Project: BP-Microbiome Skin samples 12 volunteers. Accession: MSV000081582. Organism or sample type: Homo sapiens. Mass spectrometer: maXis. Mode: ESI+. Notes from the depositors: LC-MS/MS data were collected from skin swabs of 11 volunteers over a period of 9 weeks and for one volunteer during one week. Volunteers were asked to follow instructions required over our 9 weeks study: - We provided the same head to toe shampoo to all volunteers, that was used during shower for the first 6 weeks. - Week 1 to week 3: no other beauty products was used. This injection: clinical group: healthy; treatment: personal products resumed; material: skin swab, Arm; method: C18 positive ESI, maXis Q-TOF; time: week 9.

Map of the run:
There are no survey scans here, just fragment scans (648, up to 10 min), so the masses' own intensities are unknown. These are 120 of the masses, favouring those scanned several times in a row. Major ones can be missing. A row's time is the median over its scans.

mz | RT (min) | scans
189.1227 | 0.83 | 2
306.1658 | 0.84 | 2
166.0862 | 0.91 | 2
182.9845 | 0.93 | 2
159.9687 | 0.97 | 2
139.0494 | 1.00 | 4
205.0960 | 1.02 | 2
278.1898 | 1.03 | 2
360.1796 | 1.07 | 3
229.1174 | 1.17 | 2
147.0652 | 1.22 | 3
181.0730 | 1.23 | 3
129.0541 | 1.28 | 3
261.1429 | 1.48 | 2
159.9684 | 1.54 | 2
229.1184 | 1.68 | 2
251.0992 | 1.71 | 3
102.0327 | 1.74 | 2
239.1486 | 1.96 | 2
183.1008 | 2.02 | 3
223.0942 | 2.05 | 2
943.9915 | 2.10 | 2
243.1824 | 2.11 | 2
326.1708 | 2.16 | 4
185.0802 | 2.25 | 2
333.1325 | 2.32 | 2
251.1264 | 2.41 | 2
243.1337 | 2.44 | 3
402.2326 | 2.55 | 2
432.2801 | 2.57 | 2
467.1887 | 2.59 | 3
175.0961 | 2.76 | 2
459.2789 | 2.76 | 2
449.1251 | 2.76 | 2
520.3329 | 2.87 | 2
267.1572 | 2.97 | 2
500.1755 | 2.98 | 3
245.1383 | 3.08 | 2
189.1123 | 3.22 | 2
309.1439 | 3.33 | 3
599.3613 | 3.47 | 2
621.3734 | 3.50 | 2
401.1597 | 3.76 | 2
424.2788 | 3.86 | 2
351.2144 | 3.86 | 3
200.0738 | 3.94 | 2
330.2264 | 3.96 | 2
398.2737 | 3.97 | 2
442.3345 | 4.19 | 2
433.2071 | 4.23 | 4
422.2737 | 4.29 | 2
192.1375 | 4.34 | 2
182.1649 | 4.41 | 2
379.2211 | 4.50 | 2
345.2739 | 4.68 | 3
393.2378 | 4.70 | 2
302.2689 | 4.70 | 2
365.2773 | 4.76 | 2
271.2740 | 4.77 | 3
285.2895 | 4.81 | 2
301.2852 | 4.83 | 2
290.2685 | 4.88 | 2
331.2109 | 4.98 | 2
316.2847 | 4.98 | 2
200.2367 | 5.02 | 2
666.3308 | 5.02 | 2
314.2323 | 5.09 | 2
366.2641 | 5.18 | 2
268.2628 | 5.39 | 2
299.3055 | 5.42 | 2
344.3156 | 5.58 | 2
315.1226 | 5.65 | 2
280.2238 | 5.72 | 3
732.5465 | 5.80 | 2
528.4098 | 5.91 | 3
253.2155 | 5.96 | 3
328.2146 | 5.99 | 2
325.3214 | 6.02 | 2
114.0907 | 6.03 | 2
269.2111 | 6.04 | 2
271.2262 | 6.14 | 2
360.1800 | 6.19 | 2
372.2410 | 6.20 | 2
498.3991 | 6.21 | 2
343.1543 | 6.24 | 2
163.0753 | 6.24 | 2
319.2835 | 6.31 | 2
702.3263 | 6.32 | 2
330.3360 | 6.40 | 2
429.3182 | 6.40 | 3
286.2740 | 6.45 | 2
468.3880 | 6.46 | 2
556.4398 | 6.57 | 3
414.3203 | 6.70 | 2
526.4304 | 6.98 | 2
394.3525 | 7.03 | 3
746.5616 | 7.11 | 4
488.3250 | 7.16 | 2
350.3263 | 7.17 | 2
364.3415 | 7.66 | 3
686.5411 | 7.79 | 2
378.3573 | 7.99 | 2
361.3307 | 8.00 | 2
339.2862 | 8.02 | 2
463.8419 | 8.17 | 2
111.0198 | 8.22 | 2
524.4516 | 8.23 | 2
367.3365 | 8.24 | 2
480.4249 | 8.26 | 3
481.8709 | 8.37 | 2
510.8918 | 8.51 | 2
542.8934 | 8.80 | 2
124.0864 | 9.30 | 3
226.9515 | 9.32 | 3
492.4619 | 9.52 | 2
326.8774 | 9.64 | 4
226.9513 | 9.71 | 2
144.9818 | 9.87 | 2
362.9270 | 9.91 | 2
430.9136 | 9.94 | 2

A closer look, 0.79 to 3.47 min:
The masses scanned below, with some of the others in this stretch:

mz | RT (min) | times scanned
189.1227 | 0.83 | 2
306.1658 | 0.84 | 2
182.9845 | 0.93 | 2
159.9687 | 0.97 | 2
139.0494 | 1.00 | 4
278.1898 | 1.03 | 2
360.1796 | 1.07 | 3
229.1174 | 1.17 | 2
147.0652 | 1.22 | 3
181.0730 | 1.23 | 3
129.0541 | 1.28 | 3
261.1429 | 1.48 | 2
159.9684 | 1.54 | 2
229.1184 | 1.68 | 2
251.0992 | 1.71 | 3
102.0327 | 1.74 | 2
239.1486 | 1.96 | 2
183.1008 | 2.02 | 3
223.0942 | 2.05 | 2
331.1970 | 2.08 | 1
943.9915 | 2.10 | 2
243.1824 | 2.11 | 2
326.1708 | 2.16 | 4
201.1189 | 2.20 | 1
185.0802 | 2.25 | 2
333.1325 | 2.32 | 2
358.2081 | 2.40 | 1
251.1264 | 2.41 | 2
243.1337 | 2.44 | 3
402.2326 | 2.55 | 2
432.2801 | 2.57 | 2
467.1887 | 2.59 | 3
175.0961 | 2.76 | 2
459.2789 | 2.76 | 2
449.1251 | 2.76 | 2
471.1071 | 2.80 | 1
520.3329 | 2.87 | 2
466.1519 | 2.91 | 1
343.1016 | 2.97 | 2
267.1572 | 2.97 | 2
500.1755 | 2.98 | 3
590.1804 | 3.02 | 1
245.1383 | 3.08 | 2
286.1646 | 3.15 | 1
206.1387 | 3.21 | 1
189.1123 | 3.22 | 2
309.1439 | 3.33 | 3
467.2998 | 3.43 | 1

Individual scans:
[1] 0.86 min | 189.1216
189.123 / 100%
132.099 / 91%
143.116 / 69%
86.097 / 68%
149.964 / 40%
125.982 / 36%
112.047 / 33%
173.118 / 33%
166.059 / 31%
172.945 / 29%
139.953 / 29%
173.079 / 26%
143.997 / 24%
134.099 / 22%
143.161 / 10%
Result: The ion is C8H17N2O3+. This scan alone may not settle the call. Much of the strong signal is not assigned to this ion.

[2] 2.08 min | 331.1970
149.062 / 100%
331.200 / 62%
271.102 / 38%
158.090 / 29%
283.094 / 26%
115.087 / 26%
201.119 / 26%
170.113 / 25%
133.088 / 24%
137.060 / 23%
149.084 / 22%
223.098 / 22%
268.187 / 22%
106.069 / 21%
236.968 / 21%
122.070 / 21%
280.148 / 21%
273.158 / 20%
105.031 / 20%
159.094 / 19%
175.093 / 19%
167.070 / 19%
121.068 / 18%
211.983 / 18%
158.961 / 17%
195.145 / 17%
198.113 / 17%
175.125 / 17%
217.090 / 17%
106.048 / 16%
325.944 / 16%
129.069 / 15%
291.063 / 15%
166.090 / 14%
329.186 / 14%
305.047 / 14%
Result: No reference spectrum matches. Formula: undetermined. By mass alone: 115.087 C5H11N2O+, 106.048 C3H8NO3+.

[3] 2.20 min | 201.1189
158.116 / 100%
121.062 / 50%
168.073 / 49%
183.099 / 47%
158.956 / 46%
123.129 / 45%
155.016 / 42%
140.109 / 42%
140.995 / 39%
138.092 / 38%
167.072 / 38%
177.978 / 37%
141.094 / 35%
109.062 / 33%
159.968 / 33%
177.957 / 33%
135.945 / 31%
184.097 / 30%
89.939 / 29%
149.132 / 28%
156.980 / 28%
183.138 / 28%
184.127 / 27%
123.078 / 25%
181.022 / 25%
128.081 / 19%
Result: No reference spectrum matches. Formula: undetermined.

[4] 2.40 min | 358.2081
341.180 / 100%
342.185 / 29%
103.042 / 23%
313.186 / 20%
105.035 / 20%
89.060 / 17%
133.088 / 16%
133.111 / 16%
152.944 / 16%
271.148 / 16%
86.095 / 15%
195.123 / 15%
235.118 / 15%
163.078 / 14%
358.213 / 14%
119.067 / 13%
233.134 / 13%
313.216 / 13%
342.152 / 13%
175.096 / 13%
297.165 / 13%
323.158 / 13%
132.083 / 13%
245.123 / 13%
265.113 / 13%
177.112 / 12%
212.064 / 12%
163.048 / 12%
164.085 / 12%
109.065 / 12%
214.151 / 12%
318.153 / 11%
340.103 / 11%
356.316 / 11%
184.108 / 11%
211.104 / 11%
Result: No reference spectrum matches. Formula: undetermined. Losses from the precursor: NH3 to 341.180, CH3NO to 313.186. By mass alone: 89.060 C4H9O2+, 86.095 C5H12N+.

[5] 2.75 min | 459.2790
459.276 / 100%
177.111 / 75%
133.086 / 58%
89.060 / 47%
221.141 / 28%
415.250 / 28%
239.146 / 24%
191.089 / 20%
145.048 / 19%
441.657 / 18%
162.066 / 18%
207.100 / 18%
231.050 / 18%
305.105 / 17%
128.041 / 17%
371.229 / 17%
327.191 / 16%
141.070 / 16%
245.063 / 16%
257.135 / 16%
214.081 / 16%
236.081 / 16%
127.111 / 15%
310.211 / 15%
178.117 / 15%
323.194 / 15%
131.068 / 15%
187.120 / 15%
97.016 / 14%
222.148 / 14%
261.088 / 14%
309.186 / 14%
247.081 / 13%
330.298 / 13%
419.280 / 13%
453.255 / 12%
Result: [M+H]+ of C20H42O11, probably decaethylene glycol, OCCOCCOCCOCCOCCOCCOCCOCCOCCOCCO. Likely class: Organooxygen compounds.
Structure candidates for C20H42O11 [M+H]+, most likely first:
  decaethylene glycol, OCCOCCOCCOCCOCCOCCOCCOCCOCCOCCO, p=0.83
  other, p=0.17
Fragment ions:
  89.060 C4H9O2+ (*CCOCCO)
  127.111 C8H15O+
  133.086 C6H13O3+ (*CCOCCOCCO)
  141.070 C11H9+
  145.048 C6H9O4+
  177.111 C8H17O4+ (*CCOCCOCCOCCO)
  207.100 C12H15O3+
  231.050 C9H11O7+
  247.081 C10H15O7+
  305.105 C9H21O11+
  371.229 C16H35O9+ (*OCCOCCOCCOCCOCCOCCOCCOCCO)
  415.250 C18H39O10+
  459.276 C20H43O11+ (precursor)

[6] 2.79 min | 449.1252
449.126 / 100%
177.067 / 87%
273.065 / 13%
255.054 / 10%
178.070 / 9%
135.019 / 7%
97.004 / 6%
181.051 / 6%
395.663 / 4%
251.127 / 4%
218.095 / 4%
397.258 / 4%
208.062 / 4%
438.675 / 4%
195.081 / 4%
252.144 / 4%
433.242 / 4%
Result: Tentative composition C15H32O9P3+.
Structure candidates for C15H31O9P3 [M+H]+, most likely first:
  CCC1(COP(C)(=O)OCC2(CC)COP(C)(=O)OC2)COP(C)(=O)OC1, p=0.44
  other, p=0.56
Fragment ions:
  97.004 CH6O3P+
  135.019 C4H8O3P+
  177.067 C7H14O3P+
  195.081 C14H11O+
  255.054 C8H17O5P2+
  273.065 C8H19O6P2+
  449.126 C15H32O9P3+ (precursor)

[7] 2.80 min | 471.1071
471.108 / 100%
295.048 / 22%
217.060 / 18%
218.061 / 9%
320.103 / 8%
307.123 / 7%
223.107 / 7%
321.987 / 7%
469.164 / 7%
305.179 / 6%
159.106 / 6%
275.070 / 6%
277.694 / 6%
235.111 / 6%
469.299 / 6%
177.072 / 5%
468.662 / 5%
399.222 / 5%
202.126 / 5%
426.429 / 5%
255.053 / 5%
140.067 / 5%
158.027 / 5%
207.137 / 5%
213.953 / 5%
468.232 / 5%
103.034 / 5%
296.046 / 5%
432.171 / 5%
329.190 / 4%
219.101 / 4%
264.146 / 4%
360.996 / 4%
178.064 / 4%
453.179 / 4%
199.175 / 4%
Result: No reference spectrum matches. Candidate ion formulas, none certain: C19H23N2O10S+ 0.10.

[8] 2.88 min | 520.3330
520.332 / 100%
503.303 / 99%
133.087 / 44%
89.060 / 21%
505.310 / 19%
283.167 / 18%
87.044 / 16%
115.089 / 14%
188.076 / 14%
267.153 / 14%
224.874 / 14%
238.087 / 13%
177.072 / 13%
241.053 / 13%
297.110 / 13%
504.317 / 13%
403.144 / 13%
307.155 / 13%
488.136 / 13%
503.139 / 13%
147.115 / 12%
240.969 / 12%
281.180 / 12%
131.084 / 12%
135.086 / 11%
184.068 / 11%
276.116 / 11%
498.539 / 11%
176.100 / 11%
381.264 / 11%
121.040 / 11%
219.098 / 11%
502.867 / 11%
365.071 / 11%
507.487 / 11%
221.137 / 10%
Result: Tentative composition C22H50NO12+. This scan alone may not settle the call.

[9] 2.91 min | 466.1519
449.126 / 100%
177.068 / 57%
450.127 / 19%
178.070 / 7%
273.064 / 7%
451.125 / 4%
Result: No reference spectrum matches. Formula: undetermined. Losses from the precursor: NH3 to 449.126.

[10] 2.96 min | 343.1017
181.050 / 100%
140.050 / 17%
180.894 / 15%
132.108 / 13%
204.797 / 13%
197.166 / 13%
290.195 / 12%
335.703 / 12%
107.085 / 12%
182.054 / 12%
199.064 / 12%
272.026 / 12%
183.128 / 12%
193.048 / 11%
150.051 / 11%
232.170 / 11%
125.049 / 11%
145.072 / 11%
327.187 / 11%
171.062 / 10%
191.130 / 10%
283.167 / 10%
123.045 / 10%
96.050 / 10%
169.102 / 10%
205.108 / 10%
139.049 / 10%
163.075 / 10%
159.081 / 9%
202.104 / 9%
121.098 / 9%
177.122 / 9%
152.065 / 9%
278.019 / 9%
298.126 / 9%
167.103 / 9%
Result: Tentative composition C15H19O9+. This scan alone may not settle the call. Much of the strong signal is not assigned to this ion.

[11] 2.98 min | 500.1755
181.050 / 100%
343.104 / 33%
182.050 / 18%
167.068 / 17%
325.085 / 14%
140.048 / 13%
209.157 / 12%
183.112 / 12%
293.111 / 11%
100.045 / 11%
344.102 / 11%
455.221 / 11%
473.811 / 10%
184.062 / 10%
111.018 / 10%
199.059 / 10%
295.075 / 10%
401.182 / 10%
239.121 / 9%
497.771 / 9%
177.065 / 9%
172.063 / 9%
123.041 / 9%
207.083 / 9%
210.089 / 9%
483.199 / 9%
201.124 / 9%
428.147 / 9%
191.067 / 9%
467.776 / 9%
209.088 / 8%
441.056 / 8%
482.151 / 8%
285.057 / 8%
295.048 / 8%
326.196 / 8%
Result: C22H30NO12+; most likely C22H26O12 as [M+NH4]+. No structure assigned. This scan alone may not settle the call.
Structure candidates for C22H26O12 [M+NH4]+, most likely first:
  4-Hydroxy-2-methoxyphenol 1-O-(6-O-syringoyl)glucoside, COc1cc(O)ccc1OC1OC(COC(=O)c2cc(OC)c(O)c(OC)c2)C(O)C(O)C1O, p=0.30
  COc1cc(OC2OC(COC(=O)c3cc(OC)c(O)c(OC)c3)C(O)C(O)C2O)ccc1O, p=0.13
  COc1ccc(OC2OC(COC(=O)c3cc(OC)c(O)c(OC)c3)C(O)C(O)C2O)c(O)c1, p=0.08
  other, p=0.49
Fragment ions:
  181.050 C9H9O4+
  199.059 C9H11O5+
  343.104 C15H19O9+
  401.182 C19H29O9+

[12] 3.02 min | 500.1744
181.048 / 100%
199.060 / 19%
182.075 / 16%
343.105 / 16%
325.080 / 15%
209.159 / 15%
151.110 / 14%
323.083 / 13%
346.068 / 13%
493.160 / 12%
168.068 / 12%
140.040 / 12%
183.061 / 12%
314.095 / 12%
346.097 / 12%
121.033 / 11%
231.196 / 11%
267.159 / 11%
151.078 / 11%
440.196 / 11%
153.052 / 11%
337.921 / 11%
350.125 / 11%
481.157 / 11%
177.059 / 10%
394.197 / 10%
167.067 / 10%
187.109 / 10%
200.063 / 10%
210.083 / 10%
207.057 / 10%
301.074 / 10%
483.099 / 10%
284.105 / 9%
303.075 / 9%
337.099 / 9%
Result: C22H30NO12+; most likely C22H26O12 as [M+NH4]+. No structure assigned. This scan alone may not settle the call.
Structure candidates for C22H26O12 [M+NH4]+, most likely first:
  4-Hydroxy-2-methoxyphenol 1-O-(6-O-syringoyl)glucoside, COc1cc(O)ccc1OC1OC(COC(=O)c2cc(OC)c(O)c(OC)c2)C(O)C(O)C1O, p=0.26
  COc1cc(OC2OC(COC(=O)c3cc(OC)c(O)c(OC)c3)C(O)C(O)C2O)ccc1O, p=0.11
  COc1ccc(OC2OC(COC(=O)c3cc(OC)c(O)c(OC)c3)C(O)C(O)C2O)c(O)c1, p=0.07
  other, p=0.56
Fragment ions:
  151.110 C10H15O+
  181.048 C9H9O4+
  199.060 C9H11O5+
  267.159 C15H23O4+
  301.074 C9H17O11+
  346.097 C10H20NO12+
  350.125 C17H20NO7+

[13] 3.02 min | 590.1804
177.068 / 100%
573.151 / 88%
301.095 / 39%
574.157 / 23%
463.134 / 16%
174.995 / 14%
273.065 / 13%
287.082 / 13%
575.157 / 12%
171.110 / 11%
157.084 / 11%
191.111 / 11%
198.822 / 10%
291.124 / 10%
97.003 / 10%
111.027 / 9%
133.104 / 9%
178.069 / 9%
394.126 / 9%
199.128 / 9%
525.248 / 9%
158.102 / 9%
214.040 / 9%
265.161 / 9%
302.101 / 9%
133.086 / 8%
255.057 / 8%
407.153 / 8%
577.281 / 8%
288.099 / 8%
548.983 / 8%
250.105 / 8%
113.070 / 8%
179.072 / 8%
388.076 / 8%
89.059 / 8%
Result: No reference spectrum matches. Candidate ion formulas, none certain: C27H32N3O10S+ 0.24. Losses from the precursor: NH3 to 573.151. By mass alone: 89.059 C4H9O2+.

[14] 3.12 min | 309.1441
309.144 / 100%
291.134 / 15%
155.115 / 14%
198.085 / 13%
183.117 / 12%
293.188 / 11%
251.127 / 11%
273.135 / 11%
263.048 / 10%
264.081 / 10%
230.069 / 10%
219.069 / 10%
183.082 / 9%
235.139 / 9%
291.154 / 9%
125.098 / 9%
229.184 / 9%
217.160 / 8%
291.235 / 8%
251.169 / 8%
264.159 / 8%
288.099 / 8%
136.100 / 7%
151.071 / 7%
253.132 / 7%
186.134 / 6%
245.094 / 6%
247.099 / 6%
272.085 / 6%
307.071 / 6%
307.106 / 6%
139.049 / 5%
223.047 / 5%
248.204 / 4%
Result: Tentative composition C15H21N2O5+. This scan alone may not settle the call.

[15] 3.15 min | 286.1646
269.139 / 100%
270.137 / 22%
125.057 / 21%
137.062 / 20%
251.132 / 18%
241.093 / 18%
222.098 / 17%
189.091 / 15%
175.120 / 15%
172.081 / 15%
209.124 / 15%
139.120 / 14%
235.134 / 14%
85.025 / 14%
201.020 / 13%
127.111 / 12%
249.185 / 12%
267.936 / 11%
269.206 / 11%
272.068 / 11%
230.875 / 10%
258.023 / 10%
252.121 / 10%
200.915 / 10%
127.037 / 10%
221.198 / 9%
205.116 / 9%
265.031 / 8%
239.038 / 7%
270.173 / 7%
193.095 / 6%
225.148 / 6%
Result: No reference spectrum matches. Candidate ion formulas, none certain: C14H24NO5+ 0.55. If right, neutral C14H20O5, [M+NH4]+. If C14H24NO5+: assigned product ions: 269.139 C14H21O5+, 252.121 C13H18NO4+, 225.148 C13H21O3+, 189.091 C12H13O2+, 127.111 C8H15O+. Losses from the precursor: NH3 to 269.139.

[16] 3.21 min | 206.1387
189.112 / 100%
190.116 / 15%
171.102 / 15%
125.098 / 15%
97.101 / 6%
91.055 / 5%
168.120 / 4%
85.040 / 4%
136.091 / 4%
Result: [M+NH4]+ of C9H16O4; best candidate, uncertain: Azelaic acid, O=C(O)CCCCCCCC(=O)O. This scan alone may not settle the call.
Structure candidates for C9H16O4 [M+NH4]+, most likely first:
  Azelaic acid, O=C(O)CCCCCCCC(=O)O, p=0.62
  Nonate, CCCCCC(CC(=O)O)C(=O)O, p=0.03
  other, p=0.35
Fragment ions:
  91.055 C7H7+
  97.101 C7H13+
  171.102 C9H15O3+
  189.112 C9H17O4+

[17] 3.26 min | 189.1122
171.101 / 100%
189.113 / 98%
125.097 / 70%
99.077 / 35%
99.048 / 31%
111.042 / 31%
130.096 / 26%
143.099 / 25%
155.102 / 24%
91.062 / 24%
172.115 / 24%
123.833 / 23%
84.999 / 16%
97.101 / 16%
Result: Elutes with scan 16, and the two masses fit one molecule, C9H16O4, as [M+NH4]+ there and [M+H]+ here. The ion is then C9H17O4+.

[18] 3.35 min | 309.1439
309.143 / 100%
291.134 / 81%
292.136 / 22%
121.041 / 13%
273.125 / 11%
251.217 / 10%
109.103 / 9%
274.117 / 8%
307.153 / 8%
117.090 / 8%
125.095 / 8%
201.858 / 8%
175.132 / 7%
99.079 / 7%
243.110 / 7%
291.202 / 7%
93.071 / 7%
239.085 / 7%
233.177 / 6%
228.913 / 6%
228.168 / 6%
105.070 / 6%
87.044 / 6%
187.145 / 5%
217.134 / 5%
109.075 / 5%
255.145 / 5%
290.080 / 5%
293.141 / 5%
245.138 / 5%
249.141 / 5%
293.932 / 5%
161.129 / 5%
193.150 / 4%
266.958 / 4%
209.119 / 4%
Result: C15H21N2O5+; most likely C15H20N2O5 as [M+H]+. No structure assigned. This scan alone may not settle the call.
Fragment ions:
  87.044 C4H7O2+
  93.071 C7H9+
  105.070 C8H9+
  109.075 C6H9N2+
  109.103 C8H13+
  117.090 C6H13O2+
  121.041 C6H5N2O+
  125.095 C8H13O+
  161.129 C7H17N2O2+
  209.119 C12H17O3+
  217.134 C13H17N2O+
  273.125 C15H17N2O3+
  291.134 C15H19N2O4+
  309.143 C15H21N2O5+ (precursor)

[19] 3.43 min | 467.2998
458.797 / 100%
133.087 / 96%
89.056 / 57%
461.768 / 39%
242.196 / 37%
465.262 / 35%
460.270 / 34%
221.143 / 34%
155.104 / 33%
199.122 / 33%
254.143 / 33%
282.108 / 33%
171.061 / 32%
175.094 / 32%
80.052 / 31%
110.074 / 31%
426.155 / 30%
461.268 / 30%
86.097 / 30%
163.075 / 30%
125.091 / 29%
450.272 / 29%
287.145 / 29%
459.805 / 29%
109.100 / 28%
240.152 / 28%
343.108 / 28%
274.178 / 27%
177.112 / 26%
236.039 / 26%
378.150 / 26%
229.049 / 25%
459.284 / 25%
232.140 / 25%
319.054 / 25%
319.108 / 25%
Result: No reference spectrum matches. Formula: undetermined. Losses from the precursor: NH3 to 450.272. By mass alone: 86.097 C5H12N+.

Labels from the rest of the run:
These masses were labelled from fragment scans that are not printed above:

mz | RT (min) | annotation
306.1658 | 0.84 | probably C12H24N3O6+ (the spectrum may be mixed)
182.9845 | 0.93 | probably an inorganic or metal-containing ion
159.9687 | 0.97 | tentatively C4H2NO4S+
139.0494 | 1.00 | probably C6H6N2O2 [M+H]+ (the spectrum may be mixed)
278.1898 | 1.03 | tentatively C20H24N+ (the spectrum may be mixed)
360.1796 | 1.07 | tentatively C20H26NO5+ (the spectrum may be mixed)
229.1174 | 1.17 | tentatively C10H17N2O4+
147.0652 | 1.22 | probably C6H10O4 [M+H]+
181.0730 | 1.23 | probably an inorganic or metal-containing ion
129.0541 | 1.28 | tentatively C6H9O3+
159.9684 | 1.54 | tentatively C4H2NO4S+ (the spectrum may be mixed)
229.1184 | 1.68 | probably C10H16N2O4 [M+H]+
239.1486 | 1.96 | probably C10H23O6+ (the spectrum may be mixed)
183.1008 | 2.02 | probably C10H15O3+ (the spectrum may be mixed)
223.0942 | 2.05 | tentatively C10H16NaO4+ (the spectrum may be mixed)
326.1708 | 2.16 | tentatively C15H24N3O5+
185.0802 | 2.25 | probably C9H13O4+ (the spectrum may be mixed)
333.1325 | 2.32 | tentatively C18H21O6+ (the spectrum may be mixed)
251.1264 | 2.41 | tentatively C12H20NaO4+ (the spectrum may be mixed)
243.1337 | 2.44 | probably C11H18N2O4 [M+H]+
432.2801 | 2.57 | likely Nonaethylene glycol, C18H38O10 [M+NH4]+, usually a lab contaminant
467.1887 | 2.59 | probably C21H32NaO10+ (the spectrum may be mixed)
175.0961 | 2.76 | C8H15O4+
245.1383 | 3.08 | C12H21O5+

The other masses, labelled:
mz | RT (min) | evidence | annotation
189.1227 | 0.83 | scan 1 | probably C8H17N2O3+ (the spectrum may be mixed)
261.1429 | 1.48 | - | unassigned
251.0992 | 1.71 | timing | probably [M+Na]+ of the molecule that gives 229.1184 (C10H16N2O4)
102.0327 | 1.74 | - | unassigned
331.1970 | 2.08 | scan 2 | unassigned
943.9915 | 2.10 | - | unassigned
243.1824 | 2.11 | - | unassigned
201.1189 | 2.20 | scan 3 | unassigned
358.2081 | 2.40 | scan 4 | unassigned
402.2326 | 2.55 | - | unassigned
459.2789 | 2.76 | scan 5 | likely decaethylene glycol, C20H42O11 [M+H]+, usually a lab contaminant
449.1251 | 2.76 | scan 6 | tentatively C15H32O9P3+
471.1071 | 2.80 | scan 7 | unassigned
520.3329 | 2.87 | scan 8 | tentatively C22H50NO12+
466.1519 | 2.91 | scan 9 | unassigned
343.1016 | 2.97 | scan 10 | tentatively C15H19O9+ (the spectrum may be mixed)
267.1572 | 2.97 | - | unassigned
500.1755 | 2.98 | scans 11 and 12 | probably C22H26O12 [M+NH4]+
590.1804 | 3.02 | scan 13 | unassigned
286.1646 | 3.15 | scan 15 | unassigned
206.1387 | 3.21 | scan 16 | tentatively Azelaic acid, C9H16O4 [M+NH4]+
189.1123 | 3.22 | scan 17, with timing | probably [M+H]+ of the molecule that gives 206.1387 (tentatively Azelaic acid)
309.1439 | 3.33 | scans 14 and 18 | probably C15H20N2O5 [M+H]+
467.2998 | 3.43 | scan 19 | unassigned

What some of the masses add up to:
- At 1.68 min, 2 masses probably come from one molecule, C10H16N2O4: 229.1184 [M+H]+ and 251.0992 [M+Na]+.
- At 3.21 min, 2 masses probably come from one molecule, tentatively Azelaic acid (C9H16O4): 206.1387 [M+NH4]+ and 189.1123 [M+H]+.